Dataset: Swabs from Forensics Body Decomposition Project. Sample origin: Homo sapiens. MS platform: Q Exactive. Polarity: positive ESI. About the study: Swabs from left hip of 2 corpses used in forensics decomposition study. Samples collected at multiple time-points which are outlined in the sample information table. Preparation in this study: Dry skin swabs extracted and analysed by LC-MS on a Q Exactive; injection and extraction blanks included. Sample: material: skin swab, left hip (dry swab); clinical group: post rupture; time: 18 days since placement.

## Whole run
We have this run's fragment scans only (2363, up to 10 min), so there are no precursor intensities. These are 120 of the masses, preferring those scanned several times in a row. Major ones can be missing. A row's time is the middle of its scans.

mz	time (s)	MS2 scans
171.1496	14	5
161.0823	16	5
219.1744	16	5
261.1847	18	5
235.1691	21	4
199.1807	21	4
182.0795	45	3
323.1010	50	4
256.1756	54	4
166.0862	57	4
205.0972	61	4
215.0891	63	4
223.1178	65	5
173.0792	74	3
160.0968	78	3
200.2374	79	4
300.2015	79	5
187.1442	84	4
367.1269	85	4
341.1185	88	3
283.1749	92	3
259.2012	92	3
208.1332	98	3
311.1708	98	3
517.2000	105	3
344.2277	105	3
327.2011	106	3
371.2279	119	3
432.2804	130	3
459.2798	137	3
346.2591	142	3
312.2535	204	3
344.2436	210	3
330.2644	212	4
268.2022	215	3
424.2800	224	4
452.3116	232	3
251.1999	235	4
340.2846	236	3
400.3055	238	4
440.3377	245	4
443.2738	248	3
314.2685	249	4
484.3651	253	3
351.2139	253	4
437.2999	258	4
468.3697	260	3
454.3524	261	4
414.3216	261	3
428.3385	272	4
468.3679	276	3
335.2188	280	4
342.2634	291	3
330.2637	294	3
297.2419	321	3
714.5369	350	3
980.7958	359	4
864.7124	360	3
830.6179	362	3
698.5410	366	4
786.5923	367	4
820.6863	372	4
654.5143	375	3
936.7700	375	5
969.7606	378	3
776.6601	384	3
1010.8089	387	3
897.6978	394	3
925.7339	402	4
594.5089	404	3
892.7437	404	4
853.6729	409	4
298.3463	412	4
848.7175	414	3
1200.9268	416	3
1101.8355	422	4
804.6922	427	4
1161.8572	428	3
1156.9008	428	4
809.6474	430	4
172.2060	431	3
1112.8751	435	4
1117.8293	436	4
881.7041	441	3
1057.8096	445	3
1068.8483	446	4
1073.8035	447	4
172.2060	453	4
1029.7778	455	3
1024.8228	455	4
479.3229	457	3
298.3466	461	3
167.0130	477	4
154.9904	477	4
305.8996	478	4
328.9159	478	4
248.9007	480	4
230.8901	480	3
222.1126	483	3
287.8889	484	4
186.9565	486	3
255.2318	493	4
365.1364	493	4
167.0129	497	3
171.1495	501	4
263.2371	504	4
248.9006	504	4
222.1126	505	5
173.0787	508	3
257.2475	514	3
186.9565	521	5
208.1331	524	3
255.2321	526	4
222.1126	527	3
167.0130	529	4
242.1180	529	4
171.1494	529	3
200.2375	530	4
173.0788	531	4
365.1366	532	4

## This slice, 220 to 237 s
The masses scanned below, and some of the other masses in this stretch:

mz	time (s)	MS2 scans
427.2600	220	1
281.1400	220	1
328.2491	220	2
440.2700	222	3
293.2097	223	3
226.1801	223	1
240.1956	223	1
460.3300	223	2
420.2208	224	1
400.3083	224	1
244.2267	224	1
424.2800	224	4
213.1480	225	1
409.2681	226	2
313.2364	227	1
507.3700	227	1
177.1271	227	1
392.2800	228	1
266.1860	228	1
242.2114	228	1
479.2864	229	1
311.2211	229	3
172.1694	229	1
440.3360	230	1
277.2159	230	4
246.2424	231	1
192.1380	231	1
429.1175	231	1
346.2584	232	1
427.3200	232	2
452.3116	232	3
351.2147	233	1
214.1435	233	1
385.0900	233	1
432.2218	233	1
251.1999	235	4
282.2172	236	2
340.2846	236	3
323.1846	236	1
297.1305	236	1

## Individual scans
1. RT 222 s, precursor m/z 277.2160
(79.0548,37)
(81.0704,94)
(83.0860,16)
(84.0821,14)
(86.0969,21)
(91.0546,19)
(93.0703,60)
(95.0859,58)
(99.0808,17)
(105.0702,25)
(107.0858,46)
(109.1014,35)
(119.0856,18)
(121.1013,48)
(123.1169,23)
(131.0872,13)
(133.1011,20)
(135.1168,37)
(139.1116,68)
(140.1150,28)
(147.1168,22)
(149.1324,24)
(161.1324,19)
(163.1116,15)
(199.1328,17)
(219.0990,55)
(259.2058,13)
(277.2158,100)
Precursor ion composition C18H29O2+; no structure assigned.
Peaks: 79.0548: C6H7+; 81.0704: C6H9+; 83.0860: C6H11+; 91.0546: C7H7+; 93.0703: C7H9+; 95.0859: C7H11+; 99.0808: C6H11O+; 105.0702: C8H9+; 107.0858: C8H11+; 109.1014: C8H13+; 119.0856: C9H11+; 121.1013: C9H13+; 123.1169: C9H15+; 135.1168: C10H15+; 139.1116: C9H15O+; 147.1168: C11H15+; 149.1324: C11H17+; 161.1324: C12H17+; 163.1116: C11H15O+; 259.2058: C18H27O+; 277.2158: C18H29O2+ (precursor)

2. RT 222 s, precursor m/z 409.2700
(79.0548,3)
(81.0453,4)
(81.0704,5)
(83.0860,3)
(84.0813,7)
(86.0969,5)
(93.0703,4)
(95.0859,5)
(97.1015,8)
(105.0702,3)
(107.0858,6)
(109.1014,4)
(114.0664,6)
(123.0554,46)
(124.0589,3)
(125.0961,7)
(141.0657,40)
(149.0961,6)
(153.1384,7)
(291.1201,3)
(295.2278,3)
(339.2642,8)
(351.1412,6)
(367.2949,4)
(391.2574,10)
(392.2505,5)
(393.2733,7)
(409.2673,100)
Tentative formulas, best first: C22H37N2O5+ 0.52. The first would be C22H36N2O5 as [M+H]+. If C22H37N2O5+: assigned ions: 339.2642 C19H35N2O3+, 295.2278 C18H31O3+, 153.1384 C9H17N2+, 149.0961 C10H13O+, 141.0657 C6H9N2O2+, 125.0961 C8H13O+, 123.0554 C6H7N2O+, 109.1014 C8H13+, 107.0858 C8H11+, 105.0702 C8H9+, 97.1015 C7H13+, 95.0859 C7H11+, 93.0703 C7H9+, 86.0969 C5H12N+, 84.0813 C5H10N+, 83.0860 C6H11+, 81.0704 C6H9+, 81.0453 C4H5N2+, 79.0548 C6H7+. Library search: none.

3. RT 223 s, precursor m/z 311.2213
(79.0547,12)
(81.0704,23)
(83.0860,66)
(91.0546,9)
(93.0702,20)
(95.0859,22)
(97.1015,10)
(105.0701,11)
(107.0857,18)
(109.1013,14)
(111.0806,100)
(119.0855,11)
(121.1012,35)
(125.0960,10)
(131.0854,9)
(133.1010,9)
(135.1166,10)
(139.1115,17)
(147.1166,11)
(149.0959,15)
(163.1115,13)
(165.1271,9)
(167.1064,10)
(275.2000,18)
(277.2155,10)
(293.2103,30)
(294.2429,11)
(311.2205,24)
Composition C18H31O4+; not identified further. Class: Fatty Acyls.
Peaks: 79.0547: C6H7+; 81.0704: C6H9+; 83.0860: C6H11+; 91.0546: C7H7+; 93.0702: C7H9+; 95.0859: C7H11+; 97.1015: C7H13+; 105.0701: C8H9+; 107.0857: C8H11+; 109.1013: C8H13+; 111.0806: C7H11O+; 119.0855: C9H11+; 121.1012: C9H13+; 125.0960: C8H13O+; 131.0854: C10H11+; 135.1166: C10H15+; 139.1115: C9H15O+; 147.1166: C11H15+; 149.0959: C10H13O+; 163.1115: C11H15O+; 165.1271: C11H17O+; 167.1064: C10H15O2+; 275.2000: C18H27O2+; 293.2103: C18H29O3+; 311.2205: C18H31O4+ (precursor)

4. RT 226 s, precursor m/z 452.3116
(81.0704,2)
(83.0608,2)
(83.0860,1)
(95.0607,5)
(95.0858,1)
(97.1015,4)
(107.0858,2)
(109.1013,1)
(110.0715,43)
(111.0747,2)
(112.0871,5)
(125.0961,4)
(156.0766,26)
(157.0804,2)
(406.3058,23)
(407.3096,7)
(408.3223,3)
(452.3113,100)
Level 3: related to FA 18:2 amide of histidine, with +H2O2 (+34.0055 Da). Likely C24H41N3O5, observed as [M+H]+. Most simply two hydroxyls across a double bond, position undetermined. The link is tentative.
Peaks: 81.0704: C6H9+; 83.0608: C4H7N2+; 95.0607: C5H7N2+; 95.0858: C7H11+; 110.0715: C5H8N3+; 112.0871: C5H10N3+; 156.0766: C6H10N3O2+; 406.3058: C23H40N3O3+; 452.3113: C24H42N3O5+ (precursor)

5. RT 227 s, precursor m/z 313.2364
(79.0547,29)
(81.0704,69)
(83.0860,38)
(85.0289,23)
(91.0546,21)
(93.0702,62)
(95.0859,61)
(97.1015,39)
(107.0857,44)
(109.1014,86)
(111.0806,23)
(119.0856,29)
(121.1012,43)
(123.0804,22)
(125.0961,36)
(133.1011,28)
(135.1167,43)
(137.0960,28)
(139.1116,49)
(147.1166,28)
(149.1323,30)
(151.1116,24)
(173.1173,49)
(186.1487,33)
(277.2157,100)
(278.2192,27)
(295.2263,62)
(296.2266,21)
Mass differences fit H2O to 295.2263, 2 H2O to 277.2157. Low-mass fragments fit 149.1323 C11H17+, 135.1167 C10H15+, 121.1012 C9H13+, 111.0806 C7H11O+, 109.1014 C8H13+, 107.0857 C8H11+, 97.1015 C7H13+, 95.0859 C7H11+, 93.0702 C7H9+, 91.0546 C7H7+, 85.0289 C4H5O2+, 83.0860 C6H11+, 81.0704 C6H9+, 79.0547 C6H7+. Possible markers: 91.0546 (benzyl or tropylium). No formula scored well. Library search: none.

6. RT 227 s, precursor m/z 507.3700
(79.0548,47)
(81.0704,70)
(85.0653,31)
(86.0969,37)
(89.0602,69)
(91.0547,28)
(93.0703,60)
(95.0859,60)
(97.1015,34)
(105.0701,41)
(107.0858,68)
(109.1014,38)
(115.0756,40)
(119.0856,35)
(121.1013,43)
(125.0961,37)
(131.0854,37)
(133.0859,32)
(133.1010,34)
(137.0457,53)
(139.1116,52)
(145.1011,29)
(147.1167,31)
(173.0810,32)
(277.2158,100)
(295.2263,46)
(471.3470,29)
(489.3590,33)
Low-mass fragments fit 147.1167 C11H15+, 145.1011 C11H13+, 131.0854 C10H11+, 121.1013 C9H13+, 119.0856 C9H11+, 115.0756 C6H11O2+, 109.1014 C8H13+, 107.0858 C8H11+, 105.0701 C8H9+, 97.1015 C7H13+, 95.0859 C7H11+, 93.0703 C7H9+, 91.0547 C7H7+, 89.0602 C4H9O2+, 86.0969 C5H12N+, 85.0653 C5H9O+, 81.0704 C6H9+, 79.0548 C6H7+. Possible markers: 91.0547 (benzyl or tropylium), 89.0602 (polyethylene glycol unit), 86.0969 (leucine or isoleucine immonium). No formula scored well. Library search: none.

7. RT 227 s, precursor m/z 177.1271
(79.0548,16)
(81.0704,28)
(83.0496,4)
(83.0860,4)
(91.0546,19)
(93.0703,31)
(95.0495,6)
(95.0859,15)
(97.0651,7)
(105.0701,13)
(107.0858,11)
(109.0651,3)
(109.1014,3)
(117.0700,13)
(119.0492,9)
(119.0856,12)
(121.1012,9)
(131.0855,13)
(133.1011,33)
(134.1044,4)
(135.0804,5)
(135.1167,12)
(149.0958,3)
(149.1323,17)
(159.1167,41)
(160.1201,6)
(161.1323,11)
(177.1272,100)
Composition C12H17O+; not identified further.
Peaks: 79.0548: C6H7+; 81.0704: C6H9+; 83.0496: C5H7O+; 83.0860: C6H11+; 91.0546: C7H7+; 93.0703: C7H9+; 95.0495: C6H7O+; 95.0859: C7H11+; 97.0651: C6H9O+; 105.0701: C8H9+; 107.0858: C8H11+; 109.0651: C7H9O+; 109.1014: C8H13+; 117.0700: C9H9+; 119.0492: C8H7O+; 119.0856: C9H11+; 121.1012: C9H13+; 131.0855: C10H11+; 135.0804: C9H11O+; 135.1167: C10H15+; 149.0958: C10H13O+; 149.1323: C11H17+; 159.1167: C12H15+; 177.1272: C12H17O+ (precursor)

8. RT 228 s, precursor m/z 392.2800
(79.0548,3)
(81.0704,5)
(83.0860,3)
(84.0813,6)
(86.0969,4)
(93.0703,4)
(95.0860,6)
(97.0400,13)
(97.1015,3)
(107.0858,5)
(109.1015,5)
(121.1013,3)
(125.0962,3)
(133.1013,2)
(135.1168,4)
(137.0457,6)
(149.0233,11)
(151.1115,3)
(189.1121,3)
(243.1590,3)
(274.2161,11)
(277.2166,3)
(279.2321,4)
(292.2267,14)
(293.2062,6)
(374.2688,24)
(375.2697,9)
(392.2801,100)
Low-mass fragments fit 135.1168 C10H15+, 121.1013 C9H13+, 109.1015 C8H13+, 107.0858 C8H11+, 97.1015 C7H13+, 97.0400 C4H5N2O+, 95.0860 C7H11+, 93.0703 C7H9+, 86.0969 C5H12N+, 84.0813 C5H10N+, 83.0860 C6H11+, 81.0704 C6H9+, 79.0548 C6H7+. Possible markers: 86.0969 (leucine or isoleucine immonium), 84.0813 (lysine or pipecolate immonium). No formula scored well. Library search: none.

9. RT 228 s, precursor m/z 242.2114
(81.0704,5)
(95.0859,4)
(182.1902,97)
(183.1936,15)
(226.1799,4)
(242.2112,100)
Composition C14H28NO2+; not identified further.
Peaks: 81.0704: C6H9+; 95.0859: C7H11+; 182.1902: C12H24N+; 242.2112: C14H28NO2+ (precursor)

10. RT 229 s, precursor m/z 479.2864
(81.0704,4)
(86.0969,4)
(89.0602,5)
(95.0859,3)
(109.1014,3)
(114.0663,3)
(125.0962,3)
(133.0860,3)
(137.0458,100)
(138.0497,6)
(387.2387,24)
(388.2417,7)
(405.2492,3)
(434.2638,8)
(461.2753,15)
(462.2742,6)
Tentative formulas, best first: C24H39N4O6+ 0.35. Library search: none.

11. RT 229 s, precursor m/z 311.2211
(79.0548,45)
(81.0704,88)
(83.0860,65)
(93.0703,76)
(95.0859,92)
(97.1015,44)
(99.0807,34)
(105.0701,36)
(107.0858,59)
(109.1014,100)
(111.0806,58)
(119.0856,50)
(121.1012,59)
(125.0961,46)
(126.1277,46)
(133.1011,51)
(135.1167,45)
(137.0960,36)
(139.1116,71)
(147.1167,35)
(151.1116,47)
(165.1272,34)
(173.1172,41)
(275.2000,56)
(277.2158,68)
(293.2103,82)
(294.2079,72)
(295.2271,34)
Composition C18H31O4+; not identified further.
Peaks: 79.0548: C6H7+; 81.0704: C6H9+; 83.0860: C6H11+; 93.0703: C7H9+; 95.0859: C7H11+; 97.1015: C7H13+; 99.0807: C6H11O+; 105.0701: C8H9+; 107.0858: C8H11+; 109.1014: C8H13+; 111.0806: C7H11O+; 119.0856: C9H11+; 121.1012: C9H13+; 125.0961: C8H13O+; 135.1167: C10H15+; 137.0960: C9H13O+; 139.1116: C9H15O+; 147.1167: C11H15+; 151.1116: C10H15O+; 165.1272: C11H17O+; 173.1172: C9H17O3+; 275.2000: C18H27O2+; 293.2103: C18H29O3+

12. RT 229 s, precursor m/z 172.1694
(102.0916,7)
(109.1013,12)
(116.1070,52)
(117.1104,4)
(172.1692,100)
Ion C10H22NO+, likely [M+H]+ of C10H21NO; structure open.
Peaks: 102.0916: C5H12NO+; 109.1013: C8H13+; 116.1070: C6H14NO+; 172.1692: C10H22NO+ (precursor)

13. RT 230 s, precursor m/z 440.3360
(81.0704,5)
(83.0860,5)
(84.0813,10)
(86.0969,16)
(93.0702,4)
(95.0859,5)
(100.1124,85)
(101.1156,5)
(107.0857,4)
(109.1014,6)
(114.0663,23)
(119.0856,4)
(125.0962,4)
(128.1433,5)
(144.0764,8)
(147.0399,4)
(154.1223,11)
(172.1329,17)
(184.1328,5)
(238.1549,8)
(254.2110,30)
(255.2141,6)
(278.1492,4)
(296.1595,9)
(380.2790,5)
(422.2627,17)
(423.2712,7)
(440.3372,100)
Ion formula probably C25H46NO5+. The call may need more than this one scan.
Peaks: 81.0704: C6H9+; 83.0860: C6H11+; 93.0702: C7H9+; 95.0859: C7H11+; 107.0857: C8H11+; 109.1014: C8H13+; 119.0856: C9H11+; 125.0962: C8H13O+; 154.1223: C9H16NO+; 172.1329: C9H18NO2+; 184.1328: C10H18NO2+; 254.2110: C15H28NO2+; 380.2790: C22H38NO4+; 440.3372: C25H46NO5+ (precursor)

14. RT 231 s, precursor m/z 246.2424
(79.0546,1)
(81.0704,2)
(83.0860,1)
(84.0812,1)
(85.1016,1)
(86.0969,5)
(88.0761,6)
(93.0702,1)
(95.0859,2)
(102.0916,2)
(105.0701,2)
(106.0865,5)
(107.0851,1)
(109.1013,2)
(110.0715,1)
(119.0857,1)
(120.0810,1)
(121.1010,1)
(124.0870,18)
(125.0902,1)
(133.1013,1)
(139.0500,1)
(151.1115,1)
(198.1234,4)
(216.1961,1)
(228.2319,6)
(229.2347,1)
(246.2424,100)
Composition C14H32NO2+; not identified further.
Peaks: 79.0546: C6H7+; 81.0704: C6H9+; 83.0860: C6H11+; 85.1016: C6H13+; 93.0702: C7H9+; 95.0859: C7H11+; 107.0851: C8H11+; 109.1013: C8H13+; 121.1010: C9H13+; 216.1961: C12H26NO2+; 228.2319: C14H30NO+; 246.2424: C14H32NO2+ (precursor)

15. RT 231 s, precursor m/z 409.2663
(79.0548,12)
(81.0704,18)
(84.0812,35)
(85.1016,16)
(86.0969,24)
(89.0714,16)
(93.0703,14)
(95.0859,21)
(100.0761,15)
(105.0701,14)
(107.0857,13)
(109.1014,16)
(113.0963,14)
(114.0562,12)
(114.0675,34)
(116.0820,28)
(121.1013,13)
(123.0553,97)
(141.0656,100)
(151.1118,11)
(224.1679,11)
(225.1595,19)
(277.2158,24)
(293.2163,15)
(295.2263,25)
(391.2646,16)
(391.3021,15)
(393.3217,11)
Low-mass fragments fit 141.0656 C6H9N2O2+, 121.1013 C9H13+, 116.0820 C4H10N3O+, 113.0963 C7H13O+, 109.1014 C8H13+, 107.0857 C8H11+, 105.0701 C8H9+, 100.0761 C5H10NO+, 95.0859 C7H11+, 93.0703 C7H9+, 89.0714 C3H9N2O+, 86.0969 C5H12N+, 85.1016 C6H13+, 84.0812 C5H10N+, 81.0704 C6H9+, 79.0548 C6H7+. Possible markers: 86.0969 (leucine or isoleucine immonium), 84.0812 (lysine or pipecolate immonium). No formula scored well. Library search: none.

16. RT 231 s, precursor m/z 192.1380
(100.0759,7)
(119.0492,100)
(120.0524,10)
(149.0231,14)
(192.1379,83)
Composition C12H18NO+; not identified further. Class: Benzene and substituted derivatives.
Peaks: 100.0759: C5H10NO+; 119.0492: C8H7O+; 192.1379: C12H18NO+ (precursor)

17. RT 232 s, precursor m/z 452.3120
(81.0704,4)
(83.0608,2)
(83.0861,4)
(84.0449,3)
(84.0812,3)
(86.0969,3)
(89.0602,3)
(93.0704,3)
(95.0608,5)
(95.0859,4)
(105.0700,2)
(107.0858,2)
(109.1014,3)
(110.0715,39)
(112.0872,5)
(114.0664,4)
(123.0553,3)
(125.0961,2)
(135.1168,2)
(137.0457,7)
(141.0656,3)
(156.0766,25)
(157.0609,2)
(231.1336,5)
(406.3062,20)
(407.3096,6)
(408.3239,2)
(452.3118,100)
Ion C24H42N3O5+, likely [M+H]+ of C24H41N3O5; structure open. Class: Carboxylic acids and derivatives.
Peaks: 81.0704: C6H9+; 83.0608: C4H7N2+; 83.0861: C6H11+; 84.0449: C4H6NO+; 84.0812: C5H10N+; 86.0969: C5H12N+; 93.0704: C7H9+; 95.0608: C5H7N2+; 95.0859: C7H11+; 105.0700: C8H9+; 107.0858: C8H11+; 109.1014: C8H13+; 110.0715: C5H8N3+; 112.0872: C5H10N3+; 114.0664: C4H8N3O+; 123.0553: C6H7N2O+; 125.0961: C8H13O+; 135.1168: C10H15+; 137.0457: C4H9O5+; 141.0656: C6H9N2O2+; 156.0766: C6H10N3O2+; 157.0609: C6H9N2O3+; 231.1336: C10H19N2O4+; 406.3062: C23H40N3O3+; 408.3239: C23H42N3O3+; 452.3118: C24H42N3O5+ (precursor)
Ranked candidates for C24H41N3O5 [M+H]+: O=C(O)CCCCCCCCCCCCCCCCC(=O)NC(Cc1cnc[nH]1)C(=O)O (in silico) (0.12); O=C(CCCCCCCC1OC1CCCCCCCCO)NC(Cc1cnc[nH]1)C(=O)O (in silico) (0.04); none of these (0.84)

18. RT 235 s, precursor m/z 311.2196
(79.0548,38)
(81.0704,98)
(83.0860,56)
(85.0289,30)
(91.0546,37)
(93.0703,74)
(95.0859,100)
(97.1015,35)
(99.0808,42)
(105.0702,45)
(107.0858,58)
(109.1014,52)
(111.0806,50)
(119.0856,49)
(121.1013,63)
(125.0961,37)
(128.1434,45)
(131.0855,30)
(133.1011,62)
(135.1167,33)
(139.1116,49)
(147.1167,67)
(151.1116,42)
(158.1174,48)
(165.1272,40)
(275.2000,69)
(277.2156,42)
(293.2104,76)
Mass differences fit H2O to 293.2104, 2 H2O to 275.2000. Low-mass fragments fit 147.1167 C11H15+, 135.1167 C10H15+, 128.1434 C8H18N+, 111.0806 C7H11O+, 109.1014 C8H13+, 107.0858 C8H11+, 105.0702 C8H9+, 99.0808 C6H11O+, 97.1015 C7H13+, 95.0859 C7H11+, 93.0703 C7H9+, 91.0546 C7H7+, 85.0289 C4H5O2+, 83.0860 C6H11+, 81.0704 C6H9+, 79.0548 C6H7+. Possible markers: 91.0546 (benzyl or tropylium). No formula scored well. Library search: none.

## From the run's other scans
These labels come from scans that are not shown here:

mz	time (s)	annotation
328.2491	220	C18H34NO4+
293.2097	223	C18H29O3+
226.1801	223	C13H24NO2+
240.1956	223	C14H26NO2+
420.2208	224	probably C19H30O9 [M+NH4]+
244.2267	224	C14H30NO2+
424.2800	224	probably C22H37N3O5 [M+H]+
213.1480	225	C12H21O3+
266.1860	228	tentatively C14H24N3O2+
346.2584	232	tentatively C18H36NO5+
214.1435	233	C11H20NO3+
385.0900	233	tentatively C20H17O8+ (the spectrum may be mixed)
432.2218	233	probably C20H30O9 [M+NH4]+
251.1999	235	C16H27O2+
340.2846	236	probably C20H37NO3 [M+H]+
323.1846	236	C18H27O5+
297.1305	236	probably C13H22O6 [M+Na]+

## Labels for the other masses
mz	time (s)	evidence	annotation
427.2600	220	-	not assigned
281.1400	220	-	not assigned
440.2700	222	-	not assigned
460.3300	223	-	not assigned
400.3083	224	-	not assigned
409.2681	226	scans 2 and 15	not assigned
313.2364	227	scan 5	not assigned
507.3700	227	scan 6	not assigned
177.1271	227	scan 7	C12H17O+
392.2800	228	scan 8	not assigned
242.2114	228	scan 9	C14H28NO2+
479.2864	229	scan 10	not assigned
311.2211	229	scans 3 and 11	C18H31O4+
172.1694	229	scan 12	probably C10H21NO [M+H]+
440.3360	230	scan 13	tentatively C25H46NO5+
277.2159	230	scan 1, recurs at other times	C18H29O2+ (perhaps background, or a peak's tail)
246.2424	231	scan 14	C14H32NO2+
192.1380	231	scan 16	C12H18NO+
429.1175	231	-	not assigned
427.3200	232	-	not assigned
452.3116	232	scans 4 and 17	probably C24H41N3O5 [M+H]+
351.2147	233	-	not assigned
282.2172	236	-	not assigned